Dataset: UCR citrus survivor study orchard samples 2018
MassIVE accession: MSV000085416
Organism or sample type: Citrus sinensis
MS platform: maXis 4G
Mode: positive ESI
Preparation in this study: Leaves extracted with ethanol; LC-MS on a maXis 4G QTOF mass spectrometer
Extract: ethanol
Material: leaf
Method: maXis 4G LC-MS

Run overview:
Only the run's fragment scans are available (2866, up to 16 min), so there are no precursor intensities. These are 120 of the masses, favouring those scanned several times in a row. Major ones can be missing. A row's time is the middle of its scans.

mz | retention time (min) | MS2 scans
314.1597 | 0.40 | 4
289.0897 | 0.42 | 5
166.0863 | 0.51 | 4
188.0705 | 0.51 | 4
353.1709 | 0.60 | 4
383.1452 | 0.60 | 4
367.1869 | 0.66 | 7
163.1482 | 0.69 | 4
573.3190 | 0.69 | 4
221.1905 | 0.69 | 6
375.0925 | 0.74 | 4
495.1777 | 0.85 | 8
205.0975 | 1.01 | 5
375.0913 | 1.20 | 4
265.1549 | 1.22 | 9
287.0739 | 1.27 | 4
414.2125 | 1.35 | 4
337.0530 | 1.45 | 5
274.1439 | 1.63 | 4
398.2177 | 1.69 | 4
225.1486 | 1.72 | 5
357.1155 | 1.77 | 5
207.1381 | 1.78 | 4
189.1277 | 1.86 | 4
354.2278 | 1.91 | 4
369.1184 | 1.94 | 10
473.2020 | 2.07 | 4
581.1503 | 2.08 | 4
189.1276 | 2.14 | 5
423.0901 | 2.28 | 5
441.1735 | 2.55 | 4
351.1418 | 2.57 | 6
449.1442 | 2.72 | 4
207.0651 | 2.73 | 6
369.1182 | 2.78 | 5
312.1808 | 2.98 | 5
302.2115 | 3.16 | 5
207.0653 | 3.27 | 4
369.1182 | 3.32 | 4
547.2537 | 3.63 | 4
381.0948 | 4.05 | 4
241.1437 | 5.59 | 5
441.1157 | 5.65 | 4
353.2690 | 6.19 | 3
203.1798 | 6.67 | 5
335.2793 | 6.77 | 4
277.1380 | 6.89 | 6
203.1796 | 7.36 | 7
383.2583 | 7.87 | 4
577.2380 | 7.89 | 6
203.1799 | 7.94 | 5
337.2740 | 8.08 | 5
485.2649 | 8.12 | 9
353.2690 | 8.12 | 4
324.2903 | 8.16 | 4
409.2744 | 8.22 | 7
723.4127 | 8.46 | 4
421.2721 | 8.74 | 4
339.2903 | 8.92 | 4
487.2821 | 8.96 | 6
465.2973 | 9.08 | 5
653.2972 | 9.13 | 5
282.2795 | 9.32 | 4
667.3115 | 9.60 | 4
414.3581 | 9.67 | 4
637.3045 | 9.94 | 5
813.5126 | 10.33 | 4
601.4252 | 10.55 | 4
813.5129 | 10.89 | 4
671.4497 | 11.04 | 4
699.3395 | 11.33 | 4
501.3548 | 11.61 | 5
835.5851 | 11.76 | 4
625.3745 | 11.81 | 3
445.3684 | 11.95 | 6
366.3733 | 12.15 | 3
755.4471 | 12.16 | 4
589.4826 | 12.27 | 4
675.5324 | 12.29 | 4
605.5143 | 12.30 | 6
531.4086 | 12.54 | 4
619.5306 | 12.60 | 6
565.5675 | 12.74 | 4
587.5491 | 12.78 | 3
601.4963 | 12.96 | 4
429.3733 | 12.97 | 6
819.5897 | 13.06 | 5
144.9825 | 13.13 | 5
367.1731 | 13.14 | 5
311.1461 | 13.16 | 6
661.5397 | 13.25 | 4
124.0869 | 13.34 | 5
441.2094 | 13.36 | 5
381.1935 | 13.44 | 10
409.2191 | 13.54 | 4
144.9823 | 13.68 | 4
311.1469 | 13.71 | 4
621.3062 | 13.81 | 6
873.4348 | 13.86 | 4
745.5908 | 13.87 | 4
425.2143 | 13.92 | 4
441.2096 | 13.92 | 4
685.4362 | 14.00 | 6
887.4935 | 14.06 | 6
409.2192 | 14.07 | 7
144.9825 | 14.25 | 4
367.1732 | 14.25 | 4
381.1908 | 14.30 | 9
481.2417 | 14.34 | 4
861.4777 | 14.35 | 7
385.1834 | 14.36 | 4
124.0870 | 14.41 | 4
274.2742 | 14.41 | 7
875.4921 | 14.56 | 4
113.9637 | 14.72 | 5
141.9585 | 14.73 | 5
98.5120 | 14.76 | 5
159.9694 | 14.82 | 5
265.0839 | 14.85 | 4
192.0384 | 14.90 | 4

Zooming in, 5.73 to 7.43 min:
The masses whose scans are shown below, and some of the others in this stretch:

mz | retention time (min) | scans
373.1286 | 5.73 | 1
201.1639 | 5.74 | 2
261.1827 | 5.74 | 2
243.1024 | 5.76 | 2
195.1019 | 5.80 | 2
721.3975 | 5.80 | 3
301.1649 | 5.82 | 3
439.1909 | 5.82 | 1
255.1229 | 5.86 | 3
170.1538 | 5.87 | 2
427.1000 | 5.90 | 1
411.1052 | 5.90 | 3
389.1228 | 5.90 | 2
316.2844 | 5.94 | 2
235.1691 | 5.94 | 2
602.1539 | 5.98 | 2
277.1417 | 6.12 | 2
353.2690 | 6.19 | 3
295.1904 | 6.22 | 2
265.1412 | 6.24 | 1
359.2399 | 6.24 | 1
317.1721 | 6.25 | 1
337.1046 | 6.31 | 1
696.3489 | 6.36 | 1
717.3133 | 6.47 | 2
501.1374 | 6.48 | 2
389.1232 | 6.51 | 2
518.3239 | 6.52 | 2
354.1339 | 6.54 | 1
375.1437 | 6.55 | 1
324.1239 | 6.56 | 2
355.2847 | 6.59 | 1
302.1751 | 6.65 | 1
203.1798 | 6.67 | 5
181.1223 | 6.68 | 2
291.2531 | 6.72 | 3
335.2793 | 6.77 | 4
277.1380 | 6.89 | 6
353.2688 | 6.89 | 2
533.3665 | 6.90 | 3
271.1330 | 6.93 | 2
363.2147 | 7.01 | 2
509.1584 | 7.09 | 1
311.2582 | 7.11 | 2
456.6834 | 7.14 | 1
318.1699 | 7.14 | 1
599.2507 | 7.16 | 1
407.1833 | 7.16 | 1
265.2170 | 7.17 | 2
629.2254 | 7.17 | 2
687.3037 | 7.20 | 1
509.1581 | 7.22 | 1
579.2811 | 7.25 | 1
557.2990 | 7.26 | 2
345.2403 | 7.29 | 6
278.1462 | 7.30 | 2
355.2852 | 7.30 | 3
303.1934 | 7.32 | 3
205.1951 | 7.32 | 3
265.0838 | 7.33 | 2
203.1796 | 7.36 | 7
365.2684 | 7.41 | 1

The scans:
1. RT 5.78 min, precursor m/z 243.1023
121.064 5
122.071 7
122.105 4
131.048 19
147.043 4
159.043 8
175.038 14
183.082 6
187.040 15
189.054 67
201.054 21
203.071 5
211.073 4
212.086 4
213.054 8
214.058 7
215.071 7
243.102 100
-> Composition C15H15O3+; not identified further.
Peaks: m/z 243.102 C15H15O3+ (precursor); m/z 215.071 C13H11O3+ (loss of C2H4); m/z 213.054 C13H9O3+ (loss of C2H6); m/z 203.071 C12H11O3+ (loss of C3H4); m/z 201.054 C12H9O3+ (loss of C3H6); m/z 189.054 C11H9O3+ (loss of C4H6); m/z 175.038 C10H7O3+ (loss of C5H8); m/z 159.043 C10H7O2+ (loss of C5H8O); m/z 147.043 C9H7O2+ (loss of C6H8O); m/z 131.048 C9H7O+ (loss of C6H8O2); m/z 121.064 C8H9O+ (loss of C7H6O2)

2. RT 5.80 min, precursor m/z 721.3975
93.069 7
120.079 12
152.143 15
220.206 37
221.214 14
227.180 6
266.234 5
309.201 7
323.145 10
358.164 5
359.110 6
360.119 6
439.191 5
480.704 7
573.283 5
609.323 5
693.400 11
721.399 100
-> Ion C41H50FN8O3+; neutral C41H49FN8O3, RDBE 21; structure open.
Peaks: m/z 721.399 C41H50FN8O3+ (precursor); m/z 693.400 C40H50FN8O2+ (loss of CO); m/z 359.110 C26H14FN+•; m/z 323.145 C21H20FO2+; m/z 309.201 C22H26F+; m/z 221.214 C10H26FN4+; m/z 152.143 C10H18N+; m/z 93.069 C7H9+

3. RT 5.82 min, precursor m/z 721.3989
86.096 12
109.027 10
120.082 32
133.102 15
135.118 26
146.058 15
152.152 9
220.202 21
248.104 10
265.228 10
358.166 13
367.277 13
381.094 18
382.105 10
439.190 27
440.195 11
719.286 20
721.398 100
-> C41H50FN8O3+ fits the precursor's mass; [M+H]+ of C41H49FN8O3. Structure not assigned.
Peaks: m/z 721.398 C41H50FN8O3+ (precursor); m/z 367.277 C21H36FN2O2+; m/z 248.104 C10H11FN7+; m/z 220.202 C10H26N3O2+; m/z 133.102 C7H14FO+; m/z 120.082 C5H11FNO+; m/z 109.027 C4H3N3O+•; m/z 86.096 C5H12N+

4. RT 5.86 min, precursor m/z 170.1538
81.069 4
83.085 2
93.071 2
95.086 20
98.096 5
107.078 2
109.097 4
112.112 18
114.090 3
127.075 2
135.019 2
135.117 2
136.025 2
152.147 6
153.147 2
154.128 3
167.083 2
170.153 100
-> Composition C10H20NO+; not identified further.
Ranked candidates for C10H19NO [M+H]+: 2-azaspiro[5.5]undecan-7-ol, OC1CCCCC12CCCNC2 (0.19); 5,7,7-trimethyl-6-oxa-3-azabicyclo[3.2.2]nonane, CC12CCC(CNC1)C(C)(C)O2 (0.05); other (0.76)
Peaks: m/z 170.153 C10H20NO+ (precursor); m/z 135.117 C10H15+ (loss of H2O + NH3); m/z 114.090 C6H12NO+ (loss of C4H8); m/z 112.112 C7H14N+ (loss of C3H6O); m/z 98.096 C6H12N+ (loss of C4H8O); m/z 95.086 C7H11+ (loss of C3H9NO); m/z 83.085 C6H11+ (loss of C4H9NO); m/z 81.069 C6H9+ (loss of C4H11NO)

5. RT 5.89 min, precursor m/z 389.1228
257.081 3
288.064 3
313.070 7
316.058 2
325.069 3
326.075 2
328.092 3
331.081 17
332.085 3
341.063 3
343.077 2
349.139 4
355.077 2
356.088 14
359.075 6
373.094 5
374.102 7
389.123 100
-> [M+H]+ of C20H20O8. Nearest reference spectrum Artemetin, c1c(OC)c(OC)c(O)c2c(=O)c(OC)c(-c3ccc(OC)c(OC)c3)oc12; the fit is partial, so an isomer is as likely.
Peaks: m/z 389.123 C20H21O8+ (precursor); m/z 359.075 C18H15O8+ (loss of C2H6); m/z 356.088 C19H16O7+•; m/z 331.081 C17H15O7+ (loss of C3H6O); m/z 328.092 C18H16O6+•; m/z 325.069 C18H13O6+; m/z 316.058 C16H12O7+•; m/z 313.070 C17H13O6+ (loss of C3H8O2)

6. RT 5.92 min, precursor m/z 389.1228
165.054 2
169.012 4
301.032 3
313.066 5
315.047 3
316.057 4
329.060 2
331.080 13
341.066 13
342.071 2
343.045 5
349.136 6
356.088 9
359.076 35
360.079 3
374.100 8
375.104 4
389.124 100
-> [M+H]+ of C20H20O8: 5-Demethylnobiletin, COc1ccc(-c2cc(=O)c3c(O)c(OC)c(OC)c(OC)c3o2)cc1OC, or an isomer much like it. Class: Flavonoids.
Ranked candidates for C20H20O8 [M+H]+: 5-Demethylnobiletin, COc1ccc(-c2cc(=O)c3c(O)c(OC)c(OC)c(OC)c3o2)cc1OC (0.29); UNII-8YB4C23QVN, COc1ccc(-c2cc(=O)c3c(OC)c(OC)c(O)c(OC)c3o2)cc1OC (0.07); other (0.64)
Peaks: m/z 389.124 C20H21O8+ (precursor); m/z 374.100 C19H18O8+•; m/z 359.076 C18H15O8+ (loss of C2H6); m/z 356.088 C19H16O7+•; m/z 341.066 C18H13O7+; m/z 331.080 C17H15O7+ (loss of C3H6O); m/z 316.057 C16H12O7+•; m/z 169.012 C7H5O5+; m/z 165.054 C9H9O3+

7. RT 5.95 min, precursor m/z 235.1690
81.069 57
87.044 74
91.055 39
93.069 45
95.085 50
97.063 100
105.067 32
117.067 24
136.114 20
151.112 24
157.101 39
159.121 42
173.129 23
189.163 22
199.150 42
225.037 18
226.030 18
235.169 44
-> Composition C15H23O2+; not identified further.

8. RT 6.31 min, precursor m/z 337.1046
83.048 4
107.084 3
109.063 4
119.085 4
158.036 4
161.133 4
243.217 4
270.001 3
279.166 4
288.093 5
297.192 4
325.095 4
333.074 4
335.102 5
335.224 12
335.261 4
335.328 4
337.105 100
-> By mass alone: 119.085 C9H11+.

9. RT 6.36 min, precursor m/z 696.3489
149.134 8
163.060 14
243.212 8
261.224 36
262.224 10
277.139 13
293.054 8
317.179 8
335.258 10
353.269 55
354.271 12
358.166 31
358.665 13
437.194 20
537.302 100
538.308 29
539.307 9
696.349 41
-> C39H47FN7O2S+ fits the precursor's mass; [M+H]+ of C39H46FN7O2S. Structure not assigned.
Peaks: m/z 696.349 C39H47FN7O2S+ (precursor); m/z 293.054 C17H10FN2S+; m/z 262.224 C11H28N5O2+; m/z 261.224 C15H33OS+; m/z 243.212 C15H28FO+; m/z 149.134 C8H18FO+

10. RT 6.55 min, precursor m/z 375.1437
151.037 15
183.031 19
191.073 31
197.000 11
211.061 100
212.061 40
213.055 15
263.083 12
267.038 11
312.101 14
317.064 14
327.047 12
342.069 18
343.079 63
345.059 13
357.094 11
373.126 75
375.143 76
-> C20H23O7+; most likely C20H22O7 as [M+H]+. No structure assigned.

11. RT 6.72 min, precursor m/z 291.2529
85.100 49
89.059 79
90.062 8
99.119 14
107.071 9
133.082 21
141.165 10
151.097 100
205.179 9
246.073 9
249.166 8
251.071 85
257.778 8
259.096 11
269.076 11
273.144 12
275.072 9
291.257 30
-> C16H35O4+; most likely C16H34O4 as [M+H]+. No structure assigned.
Ranked candidates for C16H34O4 [M+H]+: 2-[2-(2-decoxyethoxy)ethoxy]ethanol, CCCCCCCCCCOCCOCCOCCO (0.15); other (0.85)
Peaks: m/z 205.179 C11H25O3+ (loss of C5H10O); m/z 151.097 C6H15O4+ (loss of C10H20); m/z 107.071 C4H11O3+ (loss of C12H24O); m/z 85.100 C6H13+

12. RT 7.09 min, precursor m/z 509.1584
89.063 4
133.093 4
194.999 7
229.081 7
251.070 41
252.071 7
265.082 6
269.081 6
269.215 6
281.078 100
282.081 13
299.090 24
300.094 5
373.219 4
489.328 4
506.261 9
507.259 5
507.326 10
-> C29H26NaO7+; most likely C29H26O7 as [M+Na]+. No structure assigned. This scan alone may not settle the call.
Peaks: m/z 281.078 C15H14NaO4+; m/z 269.081 C16H13O4+; m/z 251.070 C16H11O3+

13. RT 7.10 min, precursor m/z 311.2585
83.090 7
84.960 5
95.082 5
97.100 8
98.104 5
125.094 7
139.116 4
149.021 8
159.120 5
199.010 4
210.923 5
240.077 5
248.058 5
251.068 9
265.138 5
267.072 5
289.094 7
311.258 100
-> Ion formula probably C19H35O3+. This scan alone may not settle the call.

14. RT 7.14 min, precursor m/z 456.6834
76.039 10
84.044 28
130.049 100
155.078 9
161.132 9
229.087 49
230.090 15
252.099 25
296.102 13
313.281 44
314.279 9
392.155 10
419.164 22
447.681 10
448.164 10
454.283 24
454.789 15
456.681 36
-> By mass alone: 161.132 C12H17+, 130.049 C5H8NO3+, 84.044 C4H6NO+, 76.039 C2H6NO2+.

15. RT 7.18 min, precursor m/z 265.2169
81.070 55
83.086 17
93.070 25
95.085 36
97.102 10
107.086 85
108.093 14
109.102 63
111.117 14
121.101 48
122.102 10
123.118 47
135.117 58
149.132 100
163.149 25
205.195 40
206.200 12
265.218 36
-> Composition C17H29O2+; not identified further.
Peaks: m/z 265.218 C17H29O2+ (precursor); m/z 205.195 C15H25+ (loss of C2H4O2); m/z 149.132 C11H17+ (loss of C6H12O2); m/z 135.117 C10H15+ (loss of C7H14O2); m/z 123.118 C9H15+ (loss of C8H14O2); m/z 121.101 C9H13+ (loss of C8H16O2); m/z 111.117 C8H15+ (loss of C9H14O2); m/z 109.102 C8H13+ (loss of C9H16O2); m/z 107.086 C8H11+ (loss of C9H18O2); m/z 97.102 C7H13+ (loss of C10H16O2); m/z 95.085 C7H11+ (loss of C10H18O2); m/z 93.070 C7H9+ (loss of C10H20O2); m/z 83.086 C6H11+ (loss of C11H18O2); m/z 81.070 C6H9+ (loss of C11H20O2)

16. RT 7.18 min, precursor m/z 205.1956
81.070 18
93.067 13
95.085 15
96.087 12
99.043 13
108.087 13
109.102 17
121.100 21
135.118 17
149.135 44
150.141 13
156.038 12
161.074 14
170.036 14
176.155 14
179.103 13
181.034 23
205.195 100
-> Composition C15H25+; not identified further.

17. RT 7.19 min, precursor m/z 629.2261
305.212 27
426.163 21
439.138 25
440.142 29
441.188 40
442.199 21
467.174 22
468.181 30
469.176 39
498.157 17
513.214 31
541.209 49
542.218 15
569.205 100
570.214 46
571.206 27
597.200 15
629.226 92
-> Mass differences fit CH4O to 597.200, C2H4O2 to 569.205, C6H10O5 to 467.174.

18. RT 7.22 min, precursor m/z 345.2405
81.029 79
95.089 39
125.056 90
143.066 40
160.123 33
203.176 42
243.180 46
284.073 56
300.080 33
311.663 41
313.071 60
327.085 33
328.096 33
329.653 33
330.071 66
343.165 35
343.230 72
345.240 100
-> Ion formula probably C20H34NaO3+. This scan alone may not settle the call. Much of the strong signal is not assigned to this ion.

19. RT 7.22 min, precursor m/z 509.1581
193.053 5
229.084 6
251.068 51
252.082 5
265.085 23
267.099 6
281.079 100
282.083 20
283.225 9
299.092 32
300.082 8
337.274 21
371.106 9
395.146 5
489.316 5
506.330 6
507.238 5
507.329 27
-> Ion formula probably C26H30KO8+.
Peaks: m/z 299.092 C17H15O5+; m/z 267.099 C12H20KO4+; m/z 265.085 C17H13O3+; m/z 251.068 C11H16KO4+; m/z 229.084 C9H18KO4+

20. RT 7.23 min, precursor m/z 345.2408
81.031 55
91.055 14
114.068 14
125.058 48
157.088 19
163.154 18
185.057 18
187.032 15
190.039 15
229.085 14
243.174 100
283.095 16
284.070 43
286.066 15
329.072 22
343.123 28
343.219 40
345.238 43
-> Ion formula probably C20H34NaO3+. This scan alone may not settle the call. Much of the strong signal is not assigned to this ion.

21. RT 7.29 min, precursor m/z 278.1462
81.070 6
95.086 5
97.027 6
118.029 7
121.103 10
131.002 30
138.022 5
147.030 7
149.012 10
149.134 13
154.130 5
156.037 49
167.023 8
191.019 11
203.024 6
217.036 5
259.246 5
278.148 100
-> By mass alone: 95.086 C7H11+, 81.070 C6H9+.

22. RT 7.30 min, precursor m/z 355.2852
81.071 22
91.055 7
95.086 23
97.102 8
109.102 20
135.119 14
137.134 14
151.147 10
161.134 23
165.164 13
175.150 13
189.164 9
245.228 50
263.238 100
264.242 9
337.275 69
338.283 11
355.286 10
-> Composition C21H39O4+; not identified further. This scan alone may not settle the call.

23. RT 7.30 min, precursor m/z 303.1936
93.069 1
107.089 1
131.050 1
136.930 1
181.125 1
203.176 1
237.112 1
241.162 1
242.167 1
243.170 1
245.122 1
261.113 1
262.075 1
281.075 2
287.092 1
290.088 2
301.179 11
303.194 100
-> Ion formula probably C17H28NaO3+. This scan alone may not settle the call.

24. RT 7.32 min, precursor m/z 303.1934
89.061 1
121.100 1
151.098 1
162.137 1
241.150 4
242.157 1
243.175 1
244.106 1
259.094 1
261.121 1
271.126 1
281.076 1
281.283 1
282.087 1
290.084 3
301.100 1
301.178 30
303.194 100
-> Ion formula probably C17H28NaO3+. This scan alone may not settle the call.

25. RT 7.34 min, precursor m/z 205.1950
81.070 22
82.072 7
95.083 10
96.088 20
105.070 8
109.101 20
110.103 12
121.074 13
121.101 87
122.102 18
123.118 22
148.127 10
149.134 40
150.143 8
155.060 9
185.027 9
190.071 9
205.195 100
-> Composition C15H25+; not identified further.
Peaks: m/z 205.195 C15H25+ (precursor); m/z 123.118 C9H15+ (loss of C6H10); m/z 121.101 C9H13+ (loss of C6H12); m/z 109.101 C8H13+ (loss of C7H12); m/z 105.070 C8H9+ (loss of C7H16); m/z 81.070 C6H9+ (loss of C9H16)

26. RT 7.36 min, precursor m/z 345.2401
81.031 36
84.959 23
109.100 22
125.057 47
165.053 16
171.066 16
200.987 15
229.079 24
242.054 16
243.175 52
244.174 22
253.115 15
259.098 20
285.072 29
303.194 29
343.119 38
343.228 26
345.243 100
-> Mass differences fit C3H6 to 303.194.

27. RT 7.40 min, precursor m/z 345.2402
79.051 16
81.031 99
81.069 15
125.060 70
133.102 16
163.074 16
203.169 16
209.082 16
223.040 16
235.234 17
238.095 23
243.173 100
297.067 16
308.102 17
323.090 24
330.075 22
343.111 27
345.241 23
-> Ion formula probably C20H34NaO3+.

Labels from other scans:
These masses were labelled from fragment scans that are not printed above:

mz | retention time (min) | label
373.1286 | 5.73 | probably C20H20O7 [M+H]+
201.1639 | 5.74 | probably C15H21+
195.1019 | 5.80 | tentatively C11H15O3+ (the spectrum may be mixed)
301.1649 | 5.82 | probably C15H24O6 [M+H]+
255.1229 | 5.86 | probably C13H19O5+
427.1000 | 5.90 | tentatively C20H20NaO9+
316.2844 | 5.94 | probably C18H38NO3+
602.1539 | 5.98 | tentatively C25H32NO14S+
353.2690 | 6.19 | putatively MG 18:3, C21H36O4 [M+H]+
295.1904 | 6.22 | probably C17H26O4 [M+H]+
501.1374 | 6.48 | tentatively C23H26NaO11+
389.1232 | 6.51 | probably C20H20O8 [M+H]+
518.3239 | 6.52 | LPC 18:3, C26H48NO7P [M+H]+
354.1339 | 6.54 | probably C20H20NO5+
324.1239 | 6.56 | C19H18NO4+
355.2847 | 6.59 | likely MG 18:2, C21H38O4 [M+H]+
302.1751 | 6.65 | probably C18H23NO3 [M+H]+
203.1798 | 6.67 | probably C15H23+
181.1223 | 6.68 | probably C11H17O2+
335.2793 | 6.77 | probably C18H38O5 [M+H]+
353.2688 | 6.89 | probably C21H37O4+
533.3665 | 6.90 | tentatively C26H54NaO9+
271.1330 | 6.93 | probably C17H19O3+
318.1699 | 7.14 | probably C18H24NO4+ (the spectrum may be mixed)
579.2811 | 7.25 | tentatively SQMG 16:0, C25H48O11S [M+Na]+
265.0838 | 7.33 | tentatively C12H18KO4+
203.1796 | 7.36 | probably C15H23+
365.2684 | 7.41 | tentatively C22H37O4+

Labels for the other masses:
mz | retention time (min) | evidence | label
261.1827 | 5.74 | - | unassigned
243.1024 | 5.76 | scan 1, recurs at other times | C15H15O3+ (perhaps background, or a peak's tail)
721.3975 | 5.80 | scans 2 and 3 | probably C41H49FN8O3 [M+H]+
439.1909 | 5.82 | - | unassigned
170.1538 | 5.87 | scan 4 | C10H20NO+
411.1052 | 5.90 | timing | probably [M+Na]+ of the molecule that gives 389.1228 (5-Demethylnobiletin or an isomer)
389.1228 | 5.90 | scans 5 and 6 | 5-Demethylnobiletin or an isomer, C20H20O8 [M+H]+
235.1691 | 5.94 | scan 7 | probably C15H23O2+
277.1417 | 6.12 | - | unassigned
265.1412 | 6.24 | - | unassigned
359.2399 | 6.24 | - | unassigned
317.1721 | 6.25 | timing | probably [M+Na]+ of the molecule that gives 295.1904 (C17H26O4)
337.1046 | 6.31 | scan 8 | unassigned
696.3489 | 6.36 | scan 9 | probably C39H46FN7O2S [M+H]+
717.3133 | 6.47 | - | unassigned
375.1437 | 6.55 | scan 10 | probably C20H22O7 [M+H]+
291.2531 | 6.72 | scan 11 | probably C16H34O4 [M+H]+
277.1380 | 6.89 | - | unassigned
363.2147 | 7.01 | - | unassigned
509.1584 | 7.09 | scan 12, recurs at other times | probably C29H26O7 [M+Na]+ (perhaps background, or a peak's tail)
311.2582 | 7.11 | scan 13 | tentatively C19H35O3+
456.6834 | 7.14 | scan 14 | unassigned
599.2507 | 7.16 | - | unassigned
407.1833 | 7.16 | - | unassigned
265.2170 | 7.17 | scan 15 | C17H29O2+
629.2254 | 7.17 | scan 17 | unassigned
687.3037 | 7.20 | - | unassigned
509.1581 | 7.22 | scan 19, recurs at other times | tentatively C26H30KO8+ (perhaps background, or a peak's tail)
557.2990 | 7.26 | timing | probably [M+H]+ of the molecule that gives 579.2811 (tentatively SQMG 16:0)
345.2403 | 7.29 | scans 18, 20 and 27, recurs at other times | tentatively C20H34NaO3+ (the spectrum may be mixed) (perhaps background, or a peak's tail)
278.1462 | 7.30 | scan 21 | unassigned
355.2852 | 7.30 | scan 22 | probably C21H39O4+
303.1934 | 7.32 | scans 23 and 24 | tentatively C17H28NaO3+
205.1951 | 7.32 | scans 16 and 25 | probably C15H25+

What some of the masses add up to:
- At 5.90 min, 2 masses probably come from one molecule, 5-Demethylnobiletin or an isomer (C20H20O8): 389.1228 [M+H]+ and 411.1052 [M+Na]+.
- At 6.22 min, 2 masses probably come from one molecule, C17H26O4: 295.1904 [M+H]+ and 317.1721 [M+Na]+.
- At 7.25 min, 2 masses probably come from one molecule, tentatively SQMG 16:0 (C25H48O11S): 579.2811 [M+Na]+ and 557.2990 [M+H]+.